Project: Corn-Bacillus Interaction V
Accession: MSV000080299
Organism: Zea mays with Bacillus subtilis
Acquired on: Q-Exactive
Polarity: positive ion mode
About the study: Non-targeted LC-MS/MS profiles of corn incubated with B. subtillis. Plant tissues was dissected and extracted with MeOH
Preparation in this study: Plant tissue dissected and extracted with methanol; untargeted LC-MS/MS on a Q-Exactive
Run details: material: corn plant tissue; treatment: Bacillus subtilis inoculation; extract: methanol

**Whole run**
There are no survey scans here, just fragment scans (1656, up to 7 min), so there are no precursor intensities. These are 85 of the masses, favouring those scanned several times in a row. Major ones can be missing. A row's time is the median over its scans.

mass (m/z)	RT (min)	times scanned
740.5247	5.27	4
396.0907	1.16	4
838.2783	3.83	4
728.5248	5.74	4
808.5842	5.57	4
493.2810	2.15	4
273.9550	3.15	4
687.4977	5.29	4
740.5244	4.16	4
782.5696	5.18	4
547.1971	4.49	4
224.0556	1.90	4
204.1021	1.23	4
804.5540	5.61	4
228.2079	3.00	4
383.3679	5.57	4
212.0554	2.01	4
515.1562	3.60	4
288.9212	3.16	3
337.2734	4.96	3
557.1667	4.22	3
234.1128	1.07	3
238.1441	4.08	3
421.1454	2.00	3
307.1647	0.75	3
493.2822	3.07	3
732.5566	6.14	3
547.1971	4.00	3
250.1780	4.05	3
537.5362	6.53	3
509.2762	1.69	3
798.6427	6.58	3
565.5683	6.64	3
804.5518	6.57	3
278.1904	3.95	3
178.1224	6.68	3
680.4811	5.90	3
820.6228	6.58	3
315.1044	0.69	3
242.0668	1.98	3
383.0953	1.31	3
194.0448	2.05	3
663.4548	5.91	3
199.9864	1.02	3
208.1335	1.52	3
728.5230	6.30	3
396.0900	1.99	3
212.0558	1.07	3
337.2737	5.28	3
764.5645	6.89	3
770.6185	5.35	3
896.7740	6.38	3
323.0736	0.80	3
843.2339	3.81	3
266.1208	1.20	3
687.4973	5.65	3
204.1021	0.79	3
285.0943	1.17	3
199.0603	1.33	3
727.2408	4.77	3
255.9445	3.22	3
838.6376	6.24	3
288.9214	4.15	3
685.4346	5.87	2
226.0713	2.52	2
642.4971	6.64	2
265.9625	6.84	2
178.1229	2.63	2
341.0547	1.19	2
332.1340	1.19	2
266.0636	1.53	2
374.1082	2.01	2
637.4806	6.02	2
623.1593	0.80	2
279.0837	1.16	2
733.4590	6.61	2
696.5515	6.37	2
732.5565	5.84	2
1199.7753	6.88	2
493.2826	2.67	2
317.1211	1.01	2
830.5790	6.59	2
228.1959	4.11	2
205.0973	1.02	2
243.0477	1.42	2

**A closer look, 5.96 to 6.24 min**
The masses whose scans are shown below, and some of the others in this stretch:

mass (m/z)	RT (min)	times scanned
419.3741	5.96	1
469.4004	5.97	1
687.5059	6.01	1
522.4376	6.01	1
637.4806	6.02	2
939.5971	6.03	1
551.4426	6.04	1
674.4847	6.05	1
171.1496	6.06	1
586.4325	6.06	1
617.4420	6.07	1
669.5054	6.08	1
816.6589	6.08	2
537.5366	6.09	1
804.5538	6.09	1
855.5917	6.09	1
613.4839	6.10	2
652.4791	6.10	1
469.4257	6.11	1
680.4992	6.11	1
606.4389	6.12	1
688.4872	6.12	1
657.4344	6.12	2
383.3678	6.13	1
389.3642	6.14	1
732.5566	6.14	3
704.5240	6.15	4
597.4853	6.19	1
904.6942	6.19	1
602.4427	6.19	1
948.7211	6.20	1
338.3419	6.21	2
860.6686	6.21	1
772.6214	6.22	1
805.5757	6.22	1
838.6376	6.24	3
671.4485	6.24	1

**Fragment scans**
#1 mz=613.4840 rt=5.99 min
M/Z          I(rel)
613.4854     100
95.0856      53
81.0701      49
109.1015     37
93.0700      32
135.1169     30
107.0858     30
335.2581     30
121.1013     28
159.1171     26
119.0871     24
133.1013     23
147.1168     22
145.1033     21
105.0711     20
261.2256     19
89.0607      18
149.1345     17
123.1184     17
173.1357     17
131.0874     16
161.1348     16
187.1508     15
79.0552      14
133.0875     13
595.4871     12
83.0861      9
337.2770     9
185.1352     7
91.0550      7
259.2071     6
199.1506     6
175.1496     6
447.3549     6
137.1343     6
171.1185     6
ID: Ion C39H65O5+, likely [M+H]+ of C39H64O5; structure open.
Annotated peaks:
  m/z 79.0552 C6H7+
  m/z 81.0701 C6H9+
  m/z 83.0861 C6H11+
  m/z 91.0550 C7H7+
  m/z 93.0700 C7H9+
  m/z 95.0856 C7H11+
  m/z 107.0858 C8H11+
  m/z 109.1015 C8H13+
  m/z 121.1013 C9H13+
  m/z 133.1013 C10H13+
  m/z 135.1169 C10H15+
  m/z 147.1168 C11H15+
  m/z 159.1171 C12H15+
  m/z 335.2581 C21H35O3+
  m/z 613.4854 precursor

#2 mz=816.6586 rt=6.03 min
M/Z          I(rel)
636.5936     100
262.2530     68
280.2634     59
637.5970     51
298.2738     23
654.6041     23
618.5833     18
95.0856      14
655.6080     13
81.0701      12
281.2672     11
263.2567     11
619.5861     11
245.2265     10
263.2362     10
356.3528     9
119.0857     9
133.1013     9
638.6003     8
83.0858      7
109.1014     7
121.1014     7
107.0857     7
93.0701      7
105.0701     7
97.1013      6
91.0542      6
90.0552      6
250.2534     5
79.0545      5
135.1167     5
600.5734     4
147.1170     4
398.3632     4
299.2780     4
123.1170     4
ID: Ion C46H90NO10+, likely [M+H]+ of C46H89NO10; structure open.
Annotated peaks:
  m/z 79.0545 C6H7+
  m/z 81.0701 C6H9+
  m/z 83.0858 C6H11+
  m/z 90.0552 C3H8NO2+
  m/z 91.0542 C7H7+
  m/z 93.0701 C7H9+
  m/z 95.0856 C7H11+
  m/z 97.1013 C7H13+
  m/z 105.0701 C8H9+
  m/z 107.0857 C8H11+
  m/z 109.1014 C8H13+
  m/z 119.0857 C9H11+
  m/z 121.1014 C9H13+
  m/z 133.1013 C10H13+
  m/z 135.1167 C10H15+
  m/z 147.1170 C11H15+
  m/z 245.2265 C18H29+
  m/z 250.2534 C17H32N+
  m/z 262.2530 C18H32N+
  m/z 263.2362 C18H31O+
  m/z 280.2634 C18H34NO+
  m/z 298.2738 C18H36NO2+
  m/z 356.3528 C22H46NO2+
  m/z 398.3632 C24H48NO3+
  m/z 618.5833 C40H76NO3+
  m/z 636.5936 C40H78NO4+
  m/z 654.6041 C40H80NO5+

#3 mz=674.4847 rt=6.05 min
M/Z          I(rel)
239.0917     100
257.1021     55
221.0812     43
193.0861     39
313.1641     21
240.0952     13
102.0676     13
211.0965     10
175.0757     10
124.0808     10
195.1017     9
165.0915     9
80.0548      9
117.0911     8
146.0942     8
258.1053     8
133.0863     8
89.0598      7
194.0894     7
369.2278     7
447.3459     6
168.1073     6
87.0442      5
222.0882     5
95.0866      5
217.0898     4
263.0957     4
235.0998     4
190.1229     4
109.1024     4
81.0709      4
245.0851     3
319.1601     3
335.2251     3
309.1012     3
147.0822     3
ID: Small ions: 165.0915 C10H13O2+, 133.0863 C6H13O3+, 117.0911 C6H13O2+, 89.0598 C4H9O2+, 87.0442 C4H7O2+. Ranked ion formulas (unconfirmed): C33H70N3NaO7P+ 0.21. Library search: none.

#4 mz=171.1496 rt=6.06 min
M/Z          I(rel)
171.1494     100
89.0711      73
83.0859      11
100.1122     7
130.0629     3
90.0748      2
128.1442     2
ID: Ion C9H19N2O+, likely [M+H]+ of C9H18N2O; structure open.
Annotated peaks:
  m/z 83.0859 C6H11+ loss of C3H8N2O
  m/z 89.0711 C3H9N2O+ loss of C6H10
  m/z 100.1122 C6H14N+ loss of C3H5NO
  m/z 171.1494 precursor
Possible structures for C9H18N2O [M+H]+ (probability):
  2-amino-N-cyclohexylpropanamide, CC(N)C(=O)NC1CCCCC1, p=0.08
  2-(methylamino)-N-(1-methylcyclopentyl)acetamide, CNCC(=O)NC1(C)CCCC1, p=0.04
  1-Cyclohexyl-3-ethylurea, CCNC(=O)NC1CCCCC1, p=0.04
  other, p=0.84

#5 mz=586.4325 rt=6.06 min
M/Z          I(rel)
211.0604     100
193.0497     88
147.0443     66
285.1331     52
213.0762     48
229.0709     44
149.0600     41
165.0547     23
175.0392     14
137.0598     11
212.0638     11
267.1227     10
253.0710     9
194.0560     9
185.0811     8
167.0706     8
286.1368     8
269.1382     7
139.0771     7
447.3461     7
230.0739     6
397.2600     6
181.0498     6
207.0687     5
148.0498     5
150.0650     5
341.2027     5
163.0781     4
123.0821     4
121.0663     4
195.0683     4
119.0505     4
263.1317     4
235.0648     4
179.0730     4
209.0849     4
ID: Ion C32H60NO8+, likely [M+NH4]+ of C32H56O8; structure open.
Annotated peaks:
  m/z 137.0598 C8H9O2+
  m/z 147.0443 C9H7O2+
  m/z 149.0600 C9H9O2+
  m/z 165.0547 C9H9O3+
  m/z 167.0706 C9H11O3+
  m/z 175.0392 C10H7O3+
  m/z 181.0498 C9H9O4+
  m/z 185.0811 C9H13O4+
  m/z 193.0497 C10H9O4+
  m/z 211.0604 C10H11O5+
  m/z 213.0762 C10H13O5+
  m/z 229.0709 C10H13O6+
  m/z 253.0710 C12H13O6+
  m/z 267.1227 C14H19O5+
  m/z 269.1382 C14H21O5+
  m/z 285.1331 C14H21O6+
  m/z 397.2600 C22H37O6+

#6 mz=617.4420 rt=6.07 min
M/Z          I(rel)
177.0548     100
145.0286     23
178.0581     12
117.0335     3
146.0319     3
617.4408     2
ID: Tentatively COc1cc(C=CC(=O)OCC2COC(=O)CCCCCCCCCCCCCCCCCCCCCCCO2)ccc1O or a related isomer (C37H60O7, [M+H]+).
Annotated peaks:
  m/z 145.0286 C9H5O2+
  m/z 177.0548 C10H9O3+
  m/z 617.4408 precursor
Possible structures (probability):
  COc1cc(C=CC(=O)OCC2COC(=O)CCCCCCCCCCCCCCCCCCCCCCCO2)ccc1O as [M+H]+, p=0.32
  COc1cc(C=CC(=O)OCCCCCCCCCCCCCCCCCCCCCCCC(=O)OCC(O)CO)ccc1O as [M+H-H2O]+, p=0.09
  other, p=0.59

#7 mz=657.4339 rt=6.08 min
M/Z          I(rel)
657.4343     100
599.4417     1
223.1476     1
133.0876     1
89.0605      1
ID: Composition C37H62NaO8+; not identified further. Another ion of the same compound would help confirm this.

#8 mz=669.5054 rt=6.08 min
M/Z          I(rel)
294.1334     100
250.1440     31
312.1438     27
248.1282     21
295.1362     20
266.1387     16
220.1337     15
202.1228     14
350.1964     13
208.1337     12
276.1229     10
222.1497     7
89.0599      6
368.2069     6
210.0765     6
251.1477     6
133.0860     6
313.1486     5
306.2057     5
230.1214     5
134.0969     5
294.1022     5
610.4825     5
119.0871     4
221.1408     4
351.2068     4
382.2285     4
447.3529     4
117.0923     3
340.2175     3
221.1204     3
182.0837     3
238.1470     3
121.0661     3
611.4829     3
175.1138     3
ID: Ion formula probably C37H69N2O8+. Another ion of the same compound would help confirm this.
Annotated peaks:
  m/z 134.0969 C9H12N+
  m/z 202.1228 C13H16NO+
  m/z 208.1337 C12H18NO2+
  m/z 210.0765 C10H12NO4+
  m/z 220.1337 C13H18NO2+
  m/z 222.1497 C13H20NO2+
  m/z 248.1282 C14H18NO3+
  m/z 250.1440 C14H20NO3+
  m/z 266.1387 C14H20NO4+
  m/z 276.1229 C15H18NO4+
  m/z 294.1334 C15H20NO5+
  m/z 306.2057 C18H28NO3+
  m/z 312.1438 C15H22NO6+
  m/z 350.1964 C19H28NO5+
  m/z 368.2069 C19H30NO6+

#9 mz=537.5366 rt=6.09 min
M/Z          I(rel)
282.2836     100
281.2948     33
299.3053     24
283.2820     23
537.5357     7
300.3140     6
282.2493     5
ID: Ion formula probably C34H69N2O2+. This spectrum alone may not be enough to confirm it. Some main peaks are unassigned, so the spectrum may be mixed.

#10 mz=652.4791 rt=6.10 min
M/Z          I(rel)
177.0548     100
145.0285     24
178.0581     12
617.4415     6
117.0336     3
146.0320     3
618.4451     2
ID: Tentatively COc1cc(C=CC(=O)OCCCCCCCCCCCCCCCCCCCCCCCC(=O)OCC(O)CO)ccc1O or a related isomer (C37H62O8, [M+NH4]+). Likely class: Cinnamic acids and derivatives.
Annotated peaks:
  m/z 145.0285 C9H5O2+
  m/z 177.0548 C10H9O3+
  m/z 617.4415 C37H61O7+ loss of H2O + NH3

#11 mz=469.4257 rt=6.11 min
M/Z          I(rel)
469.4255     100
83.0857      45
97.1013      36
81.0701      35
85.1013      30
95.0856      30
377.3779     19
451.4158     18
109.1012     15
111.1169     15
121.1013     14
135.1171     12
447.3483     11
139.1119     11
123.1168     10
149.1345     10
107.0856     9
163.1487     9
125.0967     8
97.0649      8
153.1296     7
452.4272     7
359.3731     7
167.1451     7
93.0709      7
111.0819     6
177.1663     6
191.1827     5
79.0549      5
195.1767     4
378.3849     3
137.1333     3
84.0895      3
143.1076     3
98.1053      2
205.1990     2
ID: Tentatively the lipid MG 26:1 (C29H56O4, [M+H]+).
Annotated peaks:
  m/z 79.0549 C6H7+
  m/z 81.0701 C6H9+
  m/z 83.0857 C6H11+
  m/z 85.1013 C6H13+
  m/z 93.0709 C7H9+
  m/z 95.0856 C7H11+
  m/z 97.0649 C6H9O+
  m/z 97.1013 C7H13+
  m/z 107.0856 C8H11+
  m/z 109.1012 C8H13+
  m/z 111.1169 C8H15+
  m/z 121.1013 C9H13+
  m/z 123.1168 C9H15+
  m/z 125.0967 C8H13O+
  m/z 135.1171 C10H15+
  m/z 137.1333 C10H17+
  m/z 139.1119 C9H15O+
  m/z 143.1076 C8H15O2+
  m/z 163.1487 C12H19+
  m/z 377.3779 C26H49O+ loss of C3H8O3
  m/z 451.4158 C29H55O3+ loss of H2O
  m/z 469.4255 precursor

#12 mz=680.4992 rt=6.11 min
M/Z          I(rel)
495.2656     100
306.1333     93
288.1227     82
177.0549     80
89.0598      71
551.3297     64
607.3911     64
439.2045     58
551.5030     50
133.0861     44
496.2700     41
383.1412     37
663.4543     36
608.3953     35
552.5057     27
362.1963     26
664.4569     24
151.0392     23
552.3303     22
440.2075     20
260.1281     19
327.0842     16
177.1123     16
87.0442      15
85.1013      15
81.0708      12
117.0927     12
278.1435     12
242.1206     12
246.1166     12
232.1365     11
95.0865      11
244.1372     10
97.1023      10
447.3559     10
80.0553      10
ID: Small ions: 133.0861 C6H13O3+, 89.0598 C4H9O2+, 87.0442 C4H7O2+, 85.1013 C6H13+. No formula scored well. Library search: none.

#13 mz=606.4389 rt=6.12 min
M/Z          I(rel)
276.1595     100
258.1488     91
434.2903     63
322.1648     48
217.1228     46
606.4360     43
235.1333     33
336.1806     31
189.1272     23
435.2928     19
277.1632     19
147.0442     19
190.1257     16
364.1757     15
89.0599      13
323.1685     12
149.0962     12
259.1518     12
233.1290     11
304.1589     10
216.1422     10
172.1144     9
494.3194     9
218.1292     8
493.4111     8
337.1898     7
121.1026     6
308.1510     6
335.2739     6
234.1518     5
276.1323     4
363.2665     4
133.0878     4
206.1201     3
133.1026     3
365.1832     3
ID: Small ions: 149.0962 C10H13O+, 89.0599 C4H9O2+. No formula scored well. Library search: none.

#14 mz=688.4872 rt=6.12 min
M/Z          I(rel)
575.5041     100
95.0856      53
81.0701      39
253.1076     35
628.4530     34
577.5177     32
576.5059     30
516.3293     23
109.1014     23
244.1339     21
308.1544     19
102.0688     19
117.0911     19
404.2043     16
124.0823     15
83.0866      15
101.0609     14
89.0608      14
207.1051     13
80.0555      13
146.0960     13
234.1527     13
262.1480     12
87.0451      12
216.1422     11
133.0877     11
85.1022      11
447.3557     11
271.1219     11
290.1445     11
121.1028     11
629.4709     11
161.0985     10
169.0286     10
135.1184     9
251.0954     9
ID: Small ions: 146.0960 C10H12N+, 117.0911 C6H13O2+, 109.1014 C8H13+, 95.0856 C7H11+, 81.0701 C6H9+. No formula scored well. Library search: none.

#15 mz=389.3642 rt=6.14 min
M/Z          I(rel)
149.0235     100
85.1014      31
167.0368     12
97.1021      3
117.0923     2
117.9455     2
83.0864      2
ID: Ion C23H49O4+, likely [M+H]+ of C23H48O4; structure open.

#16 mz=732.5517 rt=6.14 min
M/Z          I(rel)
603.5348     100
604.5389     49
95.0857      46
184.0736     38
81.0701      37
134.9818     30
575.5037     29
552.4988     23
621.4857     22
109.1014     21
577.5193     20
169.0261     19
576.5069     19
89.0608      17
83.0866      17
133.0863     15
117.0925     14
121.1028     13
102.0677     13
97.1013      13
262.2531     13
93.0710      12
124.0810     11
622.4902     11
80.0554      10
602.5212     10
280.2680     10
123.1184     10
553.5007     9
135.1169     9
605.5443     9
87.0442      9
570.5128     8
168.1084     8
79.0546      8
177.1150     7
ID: Tentatively the lipid PE 35:1 (C40H78NO8P, [M+H]+). A better scan would help confirm this.
Annotated peaks:
  m/z 79.0546 C6H7+
  m/z 81.0701 C6H9+
  m/z 83.0866 C6H11+
  m/z 87.0442 C4H7O2+
  m/z 93.0710 C7H9+
  m/z 95.0857 C7H11+
  m/z 97.1013 C7H13+
  m/z 109.1014 C8H13+
  m/z 135.1169 C10H15+
  m/z 169.0261 C4H10O5P+
  m/z 184.0736 C5H15NO4P+
  m/z 262.2531 C18H32N+
  m/z 552.4988 C34H66NO4+
  m/z 575.5037 C37H67O4+
  m/z 577.5193 C37H69O4+
  m/z 603.5348 C39H71O4+
  m/z 621.4857 C34H70O7P+

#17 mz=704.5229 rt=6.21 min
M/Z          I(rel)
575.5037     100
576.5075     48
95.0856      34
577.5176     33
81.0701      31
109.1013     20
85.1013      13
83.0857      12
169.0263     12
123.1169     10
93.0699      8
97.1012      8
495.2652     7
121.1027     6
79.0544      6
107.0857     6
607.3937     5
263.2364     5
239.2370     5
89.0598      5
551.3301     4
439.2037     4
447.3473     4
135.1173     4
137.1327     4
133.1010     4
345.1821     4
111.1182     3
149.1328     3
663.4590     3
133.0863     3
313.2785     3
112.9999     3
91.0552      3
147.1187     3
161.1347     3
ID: Ion C38H75NO8P+, likely [M+NH4]+ of C38H71O8P; structure open.
Annotated peaks:
  m/z 79.0544 C6H7+
  m/z 81.0701 C6H9+
  m/z 83.0857 C6H11+
  m/z 85.1013 C6H13+
  m/z 93.0699 C7H9+
  m/z 95.0856 C7H11+
  m/z 97.1012 C7H13+
  m/z 107.0857 C8H11+
  m/z 109.1013 C8H13+
  m/z 123.1169 C9H15+
  m/z 169.0263 C4H10O5P+
  m/z 239.2370 C16H31O+
  m/z 263.2364 C18H31O+
  m/z 575.5037 C37H67O4+
  m/z 577.5176 C37H69O4+

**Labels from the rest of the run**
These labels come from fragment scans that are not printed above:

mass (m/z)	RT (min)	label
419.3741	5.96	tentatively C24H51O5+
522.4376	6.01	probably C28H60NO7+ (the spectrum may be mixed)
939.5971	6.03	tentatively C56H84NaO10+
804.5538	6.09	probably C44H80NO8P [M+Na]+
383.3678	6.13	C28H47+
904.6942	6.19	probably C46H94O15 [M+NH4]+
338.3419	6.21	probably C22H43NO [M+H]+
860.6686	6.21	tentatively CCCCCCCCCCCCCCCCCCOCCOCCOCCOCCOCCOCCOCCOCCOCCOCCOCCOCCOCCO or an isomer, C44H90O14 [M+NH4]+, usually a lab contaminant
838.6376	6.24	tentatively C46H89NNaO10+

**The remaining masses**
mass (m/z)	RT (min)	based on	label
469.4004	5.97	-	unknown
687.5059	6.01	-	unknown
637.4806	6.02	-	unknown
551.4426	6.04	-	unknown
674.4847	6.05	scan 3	unknown
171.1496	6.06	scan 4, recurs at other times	probably C9H18N2O [M+H]+ (perhaps background, or a peak's tail)
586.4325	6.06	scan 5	probably C32H56O8 [M+NH4]+
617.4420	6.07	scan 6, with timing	tentatively COc1cc(C=CC(=O)OCC2COC(=O)CCCCCCCCCCCCCCCCCCCCCCCO2)ccc1O or an isomer, C37H60O7 [M+H]+, though it may just be [M+H-H2O]+ of the molecule that gives 652.4791 (C37H62O8)
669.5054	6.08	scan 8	tentatively C37H69N2O8+
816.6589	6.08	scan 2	probably C46H89NO10 [M+H]+
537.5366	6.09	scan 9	tentatively C34H69N2O2+ (the spectrum may be mixed)
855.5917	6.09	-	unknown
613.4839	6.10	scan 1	probably C39H64O5 [M+H]+
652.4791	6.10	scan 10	tentatively COc1cc(C=CC(=O)OCCCCCCCCCCCCCCCCCCCCCCCC(=O)OCC(O)CO)ccc1O or an isomer, C37H62O8 [M+NH4]+
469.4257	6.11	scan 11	tentatively MG 26:1, C29H56O4 [M+H]+
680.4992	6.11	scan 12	unknown
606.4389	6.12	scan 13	unknown
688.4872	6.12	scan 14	unknown
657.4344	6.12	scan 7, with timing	probably [M+Na]+ of the molecule that gives 652.4791 (C37H62O8)
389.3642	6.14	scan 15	probably C23H48O4 [M+H]+
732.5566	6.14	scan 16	tentatively PE 35:1, C40H78NO8P [M+H]+
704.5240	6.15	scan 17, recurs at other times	probably C38H71O8P [M+NH4]+ (perhaps background, or a peak's tail)
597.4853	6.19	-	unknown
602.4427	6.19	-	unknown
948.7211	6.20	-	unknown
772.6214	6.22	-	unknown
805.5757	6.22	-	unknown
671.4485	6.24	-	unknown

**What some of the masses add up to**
- At 6.10 min, 2 masses probably come from one molecule, tentatively COc1cc(C=CC(=O)OCCCCCCCCCCCCCCCCCCCCCCCC(=O)OCC(O)CO)ccc1O or an isomer (C37H62O8): 652.4791 [M+NH4]+ and 657.4344 [M+Na]+.